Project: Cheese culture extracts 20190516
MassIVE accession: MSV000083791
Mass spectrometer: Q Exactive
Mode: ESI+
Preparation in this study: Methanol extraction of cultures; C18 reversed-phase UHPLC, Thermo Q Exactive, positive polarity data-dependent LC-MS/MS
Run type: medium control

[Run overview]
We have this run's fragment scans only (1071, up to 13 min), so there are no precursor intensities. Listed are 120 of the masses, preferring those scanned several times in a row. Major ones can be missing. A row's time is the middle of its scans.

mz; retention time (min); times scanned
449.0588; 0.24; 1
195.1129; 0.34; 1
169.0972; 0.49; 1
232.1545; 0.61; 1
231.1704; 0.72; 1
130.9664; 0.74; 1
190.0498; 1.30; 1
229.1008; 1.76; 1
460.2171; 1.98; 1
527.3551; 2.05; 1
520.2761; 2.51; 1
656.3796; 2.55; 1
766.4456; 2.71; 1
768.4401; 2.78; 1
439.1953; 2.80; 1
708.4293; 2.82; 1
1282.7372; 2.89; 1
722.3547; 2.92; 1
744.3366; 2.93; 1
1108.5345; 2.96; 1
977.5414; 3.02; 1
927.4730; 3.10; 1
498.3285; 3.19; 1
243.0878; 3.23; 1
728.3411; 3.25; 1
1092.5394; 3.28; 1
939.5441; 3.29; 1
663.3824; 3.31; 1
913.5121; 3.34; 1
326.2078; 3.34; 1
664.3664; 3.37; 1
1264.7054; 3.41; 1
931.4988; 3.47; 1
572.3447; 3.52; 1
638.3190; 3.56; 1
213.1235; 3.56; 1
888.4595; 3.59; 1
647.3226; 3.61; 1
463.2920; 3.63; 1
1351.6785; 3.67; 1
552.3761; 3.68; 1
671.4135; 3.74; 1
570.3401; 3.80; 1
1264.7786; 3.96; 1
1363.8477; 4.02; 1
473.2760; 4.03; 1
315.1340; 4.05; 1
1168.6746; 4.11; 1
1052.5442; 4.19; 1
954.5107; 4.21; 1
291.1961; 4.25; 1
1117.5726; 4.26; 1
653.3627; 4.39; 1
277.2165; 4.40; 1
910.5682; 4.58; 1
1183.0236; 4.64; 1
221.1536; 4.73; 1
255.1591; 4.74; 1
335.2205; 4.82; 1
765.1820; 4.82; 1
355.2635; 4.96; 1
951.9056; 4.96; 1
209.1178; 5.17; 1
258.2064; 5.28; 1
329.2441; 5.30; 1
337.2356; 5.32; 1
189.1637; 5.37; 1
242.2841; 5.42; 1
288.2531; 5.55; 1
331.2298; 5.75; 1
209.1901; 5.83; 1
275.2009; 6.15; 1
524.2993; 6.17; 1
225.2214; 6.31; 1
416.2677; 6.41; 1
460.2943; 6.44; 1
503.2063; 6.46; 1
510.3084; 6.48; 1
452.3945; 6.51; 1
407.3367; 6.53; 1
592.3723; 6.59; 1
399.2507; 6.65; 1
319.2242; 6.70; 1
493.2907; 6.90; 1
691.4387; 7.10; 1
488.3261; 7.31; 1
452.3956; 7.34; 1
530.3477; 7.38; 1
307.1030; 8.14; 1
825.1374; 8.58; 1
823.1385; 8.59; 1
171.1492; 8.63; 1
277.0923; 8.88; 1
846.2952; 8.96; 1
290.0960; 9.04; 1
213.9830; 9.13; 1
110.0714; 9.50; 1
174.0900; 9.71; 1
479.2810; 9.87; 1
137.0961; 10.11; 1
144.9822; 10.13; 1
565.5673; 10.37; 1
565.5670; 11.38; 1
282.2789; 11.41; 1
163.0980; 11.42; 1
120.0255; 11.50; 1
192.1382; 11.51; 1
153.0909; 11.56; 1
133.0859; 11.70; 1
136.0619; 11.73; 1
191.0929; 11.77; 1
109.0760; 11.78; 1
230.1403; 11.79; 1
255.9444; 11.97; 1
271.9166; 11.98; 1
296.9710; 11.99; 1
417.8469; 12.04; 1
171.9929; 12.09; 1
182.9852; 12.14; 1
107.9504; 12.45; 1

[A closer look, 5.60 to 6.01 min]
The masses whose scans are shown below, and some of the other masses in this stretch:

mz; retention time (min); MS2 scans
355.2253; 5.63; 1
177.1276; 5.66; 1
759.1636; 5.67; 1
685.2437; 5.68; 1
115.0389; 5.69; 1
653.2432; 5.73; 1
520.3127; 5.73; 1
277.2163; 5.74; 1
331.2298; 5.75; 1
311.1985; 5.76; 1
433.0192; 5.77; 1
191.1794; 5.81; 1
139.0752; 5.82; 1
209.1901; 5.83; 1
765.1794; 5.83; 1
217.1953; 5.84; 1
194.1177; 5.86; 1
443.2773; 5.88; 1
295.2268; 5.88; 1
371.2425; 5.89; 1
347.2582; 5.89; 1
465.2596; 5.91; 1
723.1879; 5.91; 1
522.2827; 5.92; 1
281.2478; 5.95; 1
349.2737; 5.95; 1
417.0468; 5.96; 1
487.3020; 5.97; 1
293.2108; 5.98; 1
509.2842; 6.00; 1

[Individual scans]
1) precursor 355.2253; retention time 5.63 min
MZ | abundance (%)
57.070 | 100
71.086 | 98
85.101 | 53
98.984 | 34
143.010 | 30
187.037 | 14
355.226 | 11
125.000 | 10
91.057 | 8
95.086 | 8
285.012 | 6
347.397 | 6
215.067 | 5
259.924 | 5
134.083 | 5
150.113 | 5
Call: By mass alone: 85.101 C6H13+, 71.086 C5H11+, 57.070 C4H9+. Candidate ion formulas, none certain: C21H32NaO3+ 0.24; C16H36O6P+ 0.16.

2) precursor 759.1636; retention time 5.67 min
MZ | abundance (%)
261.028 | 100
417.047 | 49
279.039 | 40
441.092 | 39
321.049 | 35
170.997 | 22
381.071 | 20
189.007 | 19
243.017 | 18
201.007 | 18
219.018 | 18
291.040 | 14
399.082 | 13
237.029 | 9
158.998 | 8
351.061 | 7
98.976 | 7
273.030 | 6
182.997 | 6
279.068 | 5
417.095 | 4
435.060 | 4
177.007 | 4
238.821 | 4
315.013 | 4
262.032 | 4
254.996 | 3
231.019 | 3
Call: Unassigned.

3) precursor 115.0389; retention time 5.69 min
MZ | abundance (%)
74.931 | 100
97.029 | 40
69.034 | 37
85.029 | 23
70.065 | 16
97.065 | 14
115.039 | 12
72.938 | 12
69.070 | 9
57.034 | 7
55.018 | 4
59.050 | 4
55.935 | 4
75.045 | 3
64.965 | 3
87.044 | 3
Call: Mass differences fit H2O to 97.029, CH2O to 85.029, CH2O2 to 69.034. By mass alone: 97.029 C5H5O2+, 85.029 C4H5O2+, 69.034 C4H5O+, 57.034 C3H5O+.

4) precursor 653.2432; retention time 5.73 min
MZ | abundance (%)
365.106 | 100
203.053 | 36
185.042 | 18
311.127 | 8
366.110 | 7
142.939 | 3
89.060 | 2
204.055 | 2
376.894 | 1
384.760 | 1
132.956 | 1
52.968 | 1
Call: Candidate ion formulas, none certain: C30H38N4NaO11+ 0.11.

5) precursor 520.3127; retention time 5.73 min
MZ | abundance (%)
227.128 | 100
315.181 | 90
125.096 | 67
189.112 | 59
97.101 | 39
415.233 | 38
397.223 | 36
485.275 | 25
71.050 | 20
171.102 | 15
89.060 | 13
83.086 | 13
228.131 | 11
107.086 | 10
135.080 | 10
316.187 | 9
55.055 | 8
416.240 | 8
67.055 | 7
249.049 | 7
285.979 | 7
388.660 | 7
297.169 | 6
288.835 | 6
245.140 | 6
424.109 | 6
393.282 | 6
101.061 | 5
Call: Tentative composition C25H46NO10+.
Annotated peaks:
  55.055 C4H7+
  67.055 C5H7+
  71.050 C4H7O+
  83.086 C6H11+
  89.060 C4H9O2+
  97.101 C7H13+
  101.061 C5H9O2+
  107.086 C8H11+
  125.096 C8H13O+
  135.080 C9H11O+
  171.102 C9H15O3+
  189.112 C9H17O4+
  227.128 C12H19O4+
  315.181 C16H27O6+
  415.233 C21H35O8+
  485.275 C25H41O9+ loss of H2O + NH3

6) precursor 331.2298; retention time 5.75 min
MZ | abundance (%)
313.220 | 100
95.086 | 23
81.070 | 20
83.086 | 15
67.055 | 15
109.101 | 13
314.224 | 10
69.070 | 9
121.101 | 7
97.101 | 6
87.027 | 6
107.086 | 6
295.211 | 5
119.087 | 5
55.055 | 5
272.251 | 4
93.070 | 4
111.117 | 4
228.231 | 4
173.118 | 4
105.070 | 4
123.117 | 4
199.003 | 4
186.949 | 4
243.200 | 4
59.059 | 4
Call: Mass differences fit H2O to 313.220. By mass alone: 121.101 C9H13+, 109.101 C8H13+, 107.086 C8H11+, 97.101 C7H13+, 95.086 C7H11+, 83.086 C6H11+, 81.070 C6H9+, 69.070 C5H9+, 67.055 C5H7+. Candidate ion formulas, none certain: C18H35O3S+ 0.47.

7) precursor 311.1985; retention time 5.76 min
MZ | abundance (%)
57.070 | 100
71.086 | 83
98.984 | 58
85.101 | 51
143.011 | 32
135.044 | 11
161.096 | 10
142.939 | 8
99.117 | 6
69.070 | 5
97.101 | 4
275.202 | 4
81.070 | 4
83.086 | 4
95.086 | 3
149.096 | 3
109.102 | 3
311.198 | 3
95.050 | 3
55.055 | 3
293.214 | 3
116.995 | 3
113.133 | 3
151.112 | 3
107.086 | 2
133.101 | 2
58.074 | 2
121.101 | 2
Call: Likely formula C14H31O5P ([M+H]+, ion C14H32O5P+). Class: Organic phosphoric acids and derivatives.
Annotated peaks:
  57.070 C4H9+
  69.070 C5H9+
  71.086 C5H11+
  81.070 C6H9+
  85.101 C6H13+
  97.101 C7H13+
  98.984 H4O4P+
  99.117 C7H15+
  143.011 C2H8O5P+
  161.096 C11H13O+
  311.198 C14H32O5P+ precursor

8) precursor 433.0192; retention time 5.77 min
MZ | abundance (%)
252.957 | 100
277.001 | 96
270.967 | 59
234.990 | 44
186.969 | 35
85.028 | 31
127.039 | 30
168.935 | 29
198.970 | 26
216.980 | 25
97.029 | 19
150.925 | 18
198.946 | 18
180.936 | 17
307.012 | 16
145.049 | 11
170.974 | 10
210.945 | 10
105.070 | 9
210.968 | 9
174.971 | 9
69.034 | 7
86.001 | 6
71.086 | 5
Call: Mass differences fit C6H10O5 to 270.967, C6H12O6 to 252.957. By mass alone: 127.039 C6H7O3+, 105.070 C8H9+, 97.029 C5H5O2+, 85.028 C4H5O2+, 71.086 C5H11+, 69.034 C4H5O+.

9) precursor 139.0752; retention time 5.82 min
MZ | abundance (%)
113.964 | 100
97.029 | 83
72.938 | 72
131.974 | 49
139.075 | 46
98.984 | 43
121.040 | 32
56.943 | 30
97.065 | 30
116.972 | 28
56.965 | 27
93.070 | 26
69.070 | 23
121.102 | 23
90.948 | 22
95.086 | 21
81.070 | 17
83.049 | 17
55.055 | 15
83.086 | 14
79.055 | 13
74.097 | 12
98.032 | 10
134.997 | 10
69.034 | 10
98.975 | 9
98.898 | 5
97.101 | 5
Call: Likely formula C8H10O2 ([M+H]+, ion C8H11O2+). Much of the strong signal is not assigned to this ion.

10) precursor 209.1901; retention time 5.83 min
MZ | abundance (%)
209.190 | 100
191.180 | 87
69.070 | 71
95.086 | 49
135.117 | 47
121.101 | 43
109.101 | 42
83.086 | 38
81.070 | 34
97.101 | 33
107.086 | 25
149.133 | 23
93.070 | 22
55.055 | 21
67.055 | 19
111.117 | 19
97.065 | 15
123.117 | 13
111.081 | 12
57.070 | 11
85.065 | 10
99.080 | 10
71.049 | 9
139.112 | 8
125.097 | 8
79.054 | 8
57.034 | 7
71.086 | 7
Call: FA 14:1, C14H26O2, [M+H-H2O]+ (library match).
Annotated peaks:
  79.054 C6H7+
  81.070 C6H9+
  83.086 C6H11+
  85.065 C5H9O+
  93.070 C7H9+
  95.086 C7H11+
  97.065 C6H9O+
  97.101 C7H13+
  99.080 C6H11O+
  107.086 C8H11+
  109.101 C8H13+
  111.081 C7H11O+ loss of C7H14
  111.117 C8H15+ loss of C6H10O
  121.101 C9H13+ loss of C5H12O
  123.117 C9H15+ loss of C5H10O
  125.097 C8H13O+ loss of C6H12
  135.117 C10H15+ loss of C4H10O
  139.112 C9H15O+ loss of C5H10
  149.133 C11H17+ loss of C3H8O
  191.180 C14H23+ loss of H2O
  209.190 C14H25O+ precursor

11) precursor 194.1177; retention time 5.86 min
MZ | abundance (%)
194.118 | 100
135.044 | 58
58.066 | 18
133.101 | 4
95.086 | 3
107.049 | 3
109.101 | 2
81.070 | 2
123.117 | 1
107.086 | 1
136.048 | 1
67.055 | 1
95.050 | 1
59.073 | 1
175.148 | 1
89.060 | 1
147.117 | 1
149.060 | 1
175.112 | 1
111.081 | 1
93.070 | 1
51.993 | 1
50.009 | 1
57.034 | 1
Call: Likely formula C11H16NO2 ([M]+, ion C11H16NO2+).
Annotated peaks:
  58.066 C3H8N+
  81.070 C6H9+
  95.086 C7H11+ loss of C4H5NO2
  107.049 C7H7O+ loss of C4H9NO
  109.101 C8H13+ loss of C3H3NO2
  133.101 C10H13+ loss of CH3NO2
  135.044 C8H7O2+ loss of C3H9N
  194.118 C11H16NO2+ precursor
Chance of each structure for C11H16NO2 [M]+:
  (4-carboxyphenyl)methyl-trimethylazanium, C[N+](C)(C)Cc1ccc(C(=O)O)cc1 54%
  (3-carboxyphenyl)methyl-trimethylazanium, C[N+](C)(C)Cc1cccc(C(=O)O)c1 6%
  other 40%

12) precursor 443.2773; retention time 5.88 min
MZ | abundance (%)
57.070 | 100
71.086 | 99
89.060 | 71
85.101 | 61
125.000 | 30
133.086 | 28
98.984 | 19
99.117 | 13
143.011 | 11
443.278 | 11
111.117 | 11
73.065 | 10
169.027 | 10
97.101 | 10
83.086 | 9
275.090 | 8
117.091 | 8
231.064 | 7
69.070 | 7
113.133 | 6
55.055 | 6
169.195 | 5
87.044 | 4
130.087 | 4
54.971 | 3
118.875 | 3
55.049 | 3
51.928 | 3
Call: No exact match. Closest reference: 3,6,9,12-Tetraoxatetracosan-1-ol, CCCCCCCCCCCCOCCOCCOCCOCCO ([M+H]+ 363.3105), shifted by +79.9663 (+HO3P). So [M+H]+ of C20H43O8P. Most simply phosphate added, position undetermined. The formula is firmer than the structure.
Annotated peaks:
  55.055 C4H7+
  57.070 C4H9+
  69.070 C5H9+
  71.086 C5H11+
  73.065 C4H9O+
  83.086 C6H11+
  85.101 C6H13+
  87.044 C4H7O2+
  89.060 C4H9O2+
  97.101 C7H13+
  99.117 C7H15+
  111.117 C8H15+
  113.133 C8H17+
  117.091 C6H13O2+
  125.000 C2H6O4P+
  133.086 C6H13O3+
  169.027 C4H10O5P+
  169.195 C12H25+
  231.064 C6H16O7P+
  275.090 C8H20O8P+
  443.278 C20H44O8P+ precursor

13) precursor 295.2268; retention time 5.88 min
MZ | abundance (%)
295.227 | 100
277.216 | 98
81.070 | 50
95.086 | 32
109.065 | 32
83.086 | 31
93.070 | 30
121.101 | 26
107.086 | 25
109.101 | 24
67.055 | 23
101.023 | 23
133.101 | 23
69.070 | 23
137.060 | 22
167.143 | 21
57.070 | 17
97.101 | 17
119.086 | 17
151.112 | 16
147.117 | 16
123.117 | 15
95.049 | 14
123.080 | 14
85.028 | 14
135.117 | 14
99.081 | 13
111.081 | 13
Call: Composition C18H31O3+; not identified further.
Annotated peaks:
  57.070 C4H9+
  67.055 C5H7+
  69.070 C5H9+
  81.070 C6H9+
  83.086 C6H11+
  85.028 C4H5O2+
  93.070 C7H9+
  95.049 C6H7O+
  95.086 C7H11+
  97.101 C7H13+
  99.081 C6H11O+
  101.023 C4H5O3+
  107.086 C8H11+
  109.065 C7H9O+
  109.101 C8H13+
  111.081 C7H11O+
  119.086 C9H11+
  121.101 C9H13+
  123.080 C8H11O+
  123.117 C9H15+
  133.101 C10H13+
  135.117 C10H15+
  137.060 C8H9O2+
  147.117 C11H15+
  151.112 C10H15O+
  167.143 C11H19O+
  277.216 C18H29O2+ loss of H2O
  295.227 C18H31O3+ precursor

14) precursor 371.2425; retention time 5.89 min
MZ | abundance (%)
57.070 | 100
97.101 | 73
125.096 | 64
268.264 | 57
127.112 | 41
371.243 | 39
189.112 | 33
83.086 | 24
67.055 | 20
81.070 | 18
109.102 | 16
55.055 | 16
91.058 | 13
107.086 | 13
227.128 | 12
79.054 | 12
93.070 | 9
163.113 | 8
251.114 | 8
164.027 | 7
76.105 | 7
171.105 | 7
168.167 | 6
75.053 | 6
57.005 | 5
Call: Tentative composition C20H35O6+.
Annotated peaks:
  55.055 C4H7+
  57.070 C4H9+
  67.055 C5H7+
  79.054 C6H7+
  81.070 C6H9+
  83.086 C6H11+
  93.070 C7H9+
  97.101 C7H13+
  107.086 C8H11+
  109.102 C8H13+
  125.096 C8H13O+
  127.112 C8H15O+
  189.112 C9H17O4+
  227.128 C12H19O4+
  371.243 C20H35O6+ precursor

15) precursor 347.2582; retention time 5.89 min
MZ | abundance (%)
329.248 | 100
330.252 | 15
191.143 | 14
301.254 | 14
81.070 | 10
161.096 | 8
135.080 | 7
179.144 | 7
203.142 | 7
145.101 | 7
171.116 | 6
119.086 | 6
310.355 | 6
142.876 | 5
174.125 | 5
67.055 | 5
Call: Composition C22H35O3+; not identified further.
Annotated peaks:
  67.055 C5H7+
  81.070 C6H9+
  119.086 C9H11+
  135.080 C9H11O+
  145.101 C11H13+
  161.096 C11H13O+
  171.116 C13H15+
  179.144 C12H19O+
  191.143 C13H19O+
  203.142 C14H19O+
  301.254 C21H33O+ loss of CH2O2
  329.248 C22H33O2+ loss of H2O

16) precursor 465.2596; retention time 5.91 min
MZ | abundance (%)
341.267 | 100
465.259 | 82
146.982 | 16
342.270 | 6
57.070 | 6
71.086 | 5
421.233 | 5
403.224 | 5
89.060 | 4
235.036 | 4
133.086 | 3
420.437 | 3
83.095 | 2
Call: Tentatively CCCCCCCCCCCCOCCOCCOCCOCCOP(=O)(O)O or a related isomer (C20H43O8P, [M+Na]+).
Annotated peaks:
  57.070 C4H9+
  71.086 C5H11+
  146.982 C2H5NaO4P+
  341.267 C18H38NaO4+
  421.233 C18H39NaO7P+ loss of C2H4O
  465.259 C20H43NaO8P+ precursor

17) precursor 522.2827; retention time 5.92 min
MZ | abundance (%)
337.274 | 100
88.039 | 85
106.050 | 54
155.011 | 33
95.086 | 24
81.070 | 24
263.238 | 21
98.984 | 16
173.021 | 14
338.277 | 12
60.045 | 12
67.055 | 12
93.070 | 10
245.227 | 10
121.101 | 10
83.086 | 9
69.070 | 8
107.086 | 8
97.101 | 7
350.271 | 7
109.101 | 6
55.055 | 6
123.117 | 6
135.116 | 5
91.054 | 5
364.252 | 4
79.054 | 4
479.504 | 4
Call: A weak lead: LPS 18:2, C24H44NO9P, [M+H]+.
Annotated peaks:
  55.055 C4H7+
  60.045 C2H6NO+
  67.055 C5H7+
  69.070 C5H9+
  79.054 C6H7+
  81.070 C6H9+
  83.086 C6H11+
  88.039 C3H6NO2+
  91.054 C7H7+
  93.070 C7H9+
  95.086 C7H11+
  97.101 C7H13+
  98.984 H4O4P+
  106.050 C3H8NO3+
  107.086 C8H11+
  109.101 C8H13+
  121.101 C9H13+
  123.117 C9H15+
  135.116 C10H15+
  155.011 C3H8O5P+
  173.021 C3H10O6P+
  245.227 C18H29+
  263.238 C18H31O+
  337.274 C21H37O3+

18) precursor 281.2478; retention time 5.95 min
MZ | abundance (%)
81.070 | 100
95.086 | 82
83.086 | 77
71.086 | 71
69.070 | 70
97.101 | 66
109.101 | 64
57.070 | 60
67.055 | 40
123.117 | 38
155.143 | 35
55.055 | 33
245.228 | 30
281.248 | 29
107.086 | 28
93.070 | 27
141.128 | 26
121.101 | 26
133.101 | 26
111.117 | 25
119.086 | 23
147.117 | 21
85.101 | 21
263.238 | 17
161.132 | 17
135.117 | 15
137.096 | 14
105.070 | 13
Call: Composition C18H33O2+; not identified further. Class: Fatty Acyls.
Annotated peaks:
  55.055 C4H7+
  57.070 C4H9+
  67.055 C5H7+
  69.070 C5H9+
  71.086 C5H11+
  81.070 C6H9+
  83.086 C6H11+
  85.101 C6H13+
  93.070 C7H9+
  95.086 C7H11+
  97.101 C7H13+
  105.070 C8H9+
  107.086 C8H11+
  109.101 C8H13+
  111.117 C8H15+
  119.086 C9H11+
  121.101 C9H13+
  123.117 C9H15+
  133.101 C10H13+
  135.117 C10H15+
  137.096 C9H13O+
  141.128 C9H17O+
  147.117 C11H15+
  155.143 C10H19O+
  263.238 C18H31O+ loss of H2O
  281.248 C18H33O2+ precursor

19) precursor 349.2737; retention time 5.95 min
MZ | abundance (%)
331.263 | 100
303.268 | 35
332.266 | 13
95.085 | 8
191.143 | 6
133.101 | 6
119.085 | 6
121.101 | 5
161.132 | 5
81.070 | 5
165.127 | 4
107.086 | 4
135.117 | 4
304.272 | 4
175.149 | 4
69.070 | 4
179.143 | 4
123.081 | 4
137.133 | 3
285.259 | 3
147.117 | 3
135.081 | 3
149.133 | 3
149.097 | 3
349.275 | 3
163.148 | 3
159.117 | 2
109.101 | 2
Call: Likely formula C22H36O3 ([M+H]+, ion C22H37O3+).
Annotated peaks:
  81.070 C6H9+
  95.085 C7H11+
  107.086 C8H11+
  119.085 C9H11+
  121.101 C9H13+
  133.101 C10H13+
  135.117 C10H15+
  161.132 C12H17+
  165.127 C11H17O+
  191.143 C13H19O+
  303.268 C21H35O+ loss of CH2O2
  331.263 C22H35O2+ loss of H2O
  349.275 C22H37O3+ precursor
Chance of each structure for C22H36O3 [M+H]+:
  12,15-Epoxy-13,14-dimethyleicosa-10,12,14-trienoic acid, CCCCCc1oc(C=CCCCCCCCCC(=O)O)c(C)c1C 26%
  10-(4-octylfuran-3-yl)dec-8-enoic acid, CCCCCCCCc1cocc1CC=CCCCCCCC(=O)O 6%
  CCCCC(C)CC1(CC)C=C(CC)C2(C=C(CC(C)C)C(=O)O2)O1 5%
  other 63%

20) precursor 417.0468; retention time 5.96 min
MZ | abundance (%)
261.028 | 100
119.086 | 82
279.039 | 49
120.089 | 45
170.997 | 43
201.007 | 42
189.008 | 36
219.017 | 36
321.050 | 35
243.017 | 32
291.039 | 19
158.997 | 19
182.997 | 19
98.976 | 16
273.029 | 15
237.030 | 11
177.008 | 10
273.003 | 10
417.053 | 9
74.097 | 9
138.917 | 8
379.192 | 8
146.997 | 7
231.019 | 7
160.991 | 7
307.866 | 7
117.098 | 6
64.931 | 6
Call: By mass alone: 119.086 C9H11+, 74.097 C4H12N+. Candidate ion formulas, none certain: C13H19KN2O9P+ 0.12.

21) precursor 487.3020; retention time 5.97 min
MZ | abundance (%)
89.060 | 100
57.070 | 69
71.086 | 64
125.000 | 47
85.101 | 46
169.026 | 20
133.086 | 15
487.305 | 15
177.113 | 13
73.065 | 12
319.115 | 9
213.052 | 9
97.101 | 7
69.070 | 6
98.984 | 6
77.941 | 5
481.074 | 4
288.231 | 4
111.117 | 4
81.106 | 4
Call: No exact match. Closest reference: Laureth-5, CCCCCCCCCCCCOCCOCCOCCOCCOCCO ([M+H]+ 407.3367), shifted by +79.9663 (+HO3P). Likely C22H47O9P, observed as [M+H]+. Probably phosphate added; the site is not known. The formula is firmer than the structure.
Annotated peaks:
  57.070 C4H9+
  69.070 C5H9+
  71.086 C5H11+
  73.065 C4H9O+
  85.101 C6H13+
  89.060 C4H9O2+
  97.101 C7H13+
  111.117 C8H15+
  125.000 C2H6O4P+
  133.086 C6H13O3+
  169.026 C4H10O5P+
  177.113 C8H17O4+
  213.052 C6H14O6P+
  319.115 C10H24O9P+
  487.305 C22H48O9P+ precursor

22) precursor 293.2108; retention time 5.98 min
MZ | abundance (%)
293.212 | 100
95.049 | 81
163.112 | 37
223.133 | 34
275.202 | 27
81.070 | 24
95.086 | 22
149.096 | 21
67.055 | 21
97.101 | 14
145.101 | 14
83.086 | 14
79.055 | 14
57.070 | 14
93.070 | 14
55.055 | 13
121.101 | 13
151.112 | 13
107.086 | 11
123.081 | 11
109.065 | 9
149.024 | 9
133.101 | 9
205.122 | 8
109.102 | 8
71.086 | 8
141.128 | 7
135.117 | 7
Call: Composition C18H29O3+; not identified further. May be an in-source fragment.
Annotated peaks:
  55.055 C4H7+
  57.070 C4H9+
  67.055 C5H7+
  71.086 C5H11+
  79.055 C6H7+
  81.070 C6H9+
  83.086 C6H11+
  93.070 C7H9+
  95.049 C6H7O+
  95.086 C7H11+
  97.101 C7H13+
  107.086 C8H11+
  109.065 C7H9O+
  109.102 C8H13+
  121.101 C9H13+
  123.081 C8H11O+
  133.101 C10H13+
  135.117 C10H15+
  141.128 C9H17O+
  145.101 C11H13+
  149.096 C10H13O+
  151.112 C10H15O+
  163.112 C11H15O+
  205.122 C13H17O2+ loss of C5H12O
  223.133 C13H19O3+ loss of C5H10
  275.202 C18H27O2+ loss of H2O
  293.212 C18H29O3+ precursor

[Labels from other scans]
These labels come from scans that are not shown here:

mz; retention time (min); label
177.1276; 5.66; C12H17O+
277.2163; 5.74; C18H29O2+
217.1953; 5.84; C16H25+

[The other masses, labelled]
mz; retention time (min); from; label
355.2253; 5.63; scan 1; not assigned
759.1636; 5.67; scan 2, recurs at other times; not assigned (perhaps background, or a peak's tail)
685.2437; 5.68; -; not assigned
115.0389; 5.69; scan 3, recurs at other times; not assigned (perhaps background, or a peak's tail)
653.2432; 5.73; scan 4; not assigned
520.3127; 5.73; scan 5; tentatively C25H46NO10+
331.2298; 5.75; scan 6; not assigned
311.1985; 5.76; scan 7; probably C14H31O5P [M+H]+
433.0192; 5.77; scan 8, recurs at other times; not assigned (perhaps background, or a peak's tail)
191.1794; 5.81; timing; probably [M+H-2H2O]+ of the molecule that gives 209.1901 (putatively FA 14:1)
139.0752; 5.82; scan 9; probably C8H10O2 [M+H]+ (the spectrum may be mixed)
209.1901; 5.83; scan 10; putatively FA 14:1, C14H26O2 [M+H-H2O]+
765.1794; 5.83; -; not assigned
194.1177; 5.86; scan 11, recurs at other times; probably C11H16NO2 [M]+ (perhaps background, or a peak's tail)
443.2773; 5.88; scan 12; probably C20H43O8P [M+H]+
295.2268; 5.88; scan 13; C18H31O3+
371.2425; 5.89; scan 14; tentatively C20H35O6+
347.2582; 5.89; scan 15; C22H35O3+
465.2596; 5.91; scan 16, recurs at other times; tentatively CCCCCCCCCCCCOCCOCCOCCOCCOP(=O)(O)O or an isomer, C20H43O8P [M+Na]+, usually a lab contaminant (perhaps background, or a peak's tail)
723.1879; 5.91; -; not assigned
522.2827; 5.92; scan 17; tentatively LPS 18:2, C24H44NO9P [M+H]+
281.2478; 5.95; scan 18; C18H33O2+
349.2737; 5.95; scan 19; probably C22H36O3 [M+H]+
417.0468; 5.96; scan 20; not assigned
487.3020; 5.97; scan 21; probably C22H47O9P [M+H]+
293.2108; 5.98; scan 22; C18H29O3+
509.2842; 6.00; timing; probably [M+Na]+ of the molecule that gives 487.3020 (C22H47O9P)

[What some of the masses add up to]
- At 5.83 min, 2 masses probably come from one molecule, putatively FA 14:1 (C14H26O2): 209.1901 [M+H-H2O]+ and 191.1794 [M+H-2H2O]+.
- At 5.97 min, 2 masses probably come from one molecule, C22H47O9P: 487.3020 [M+H]+ and 509.2842 [M+Na]+.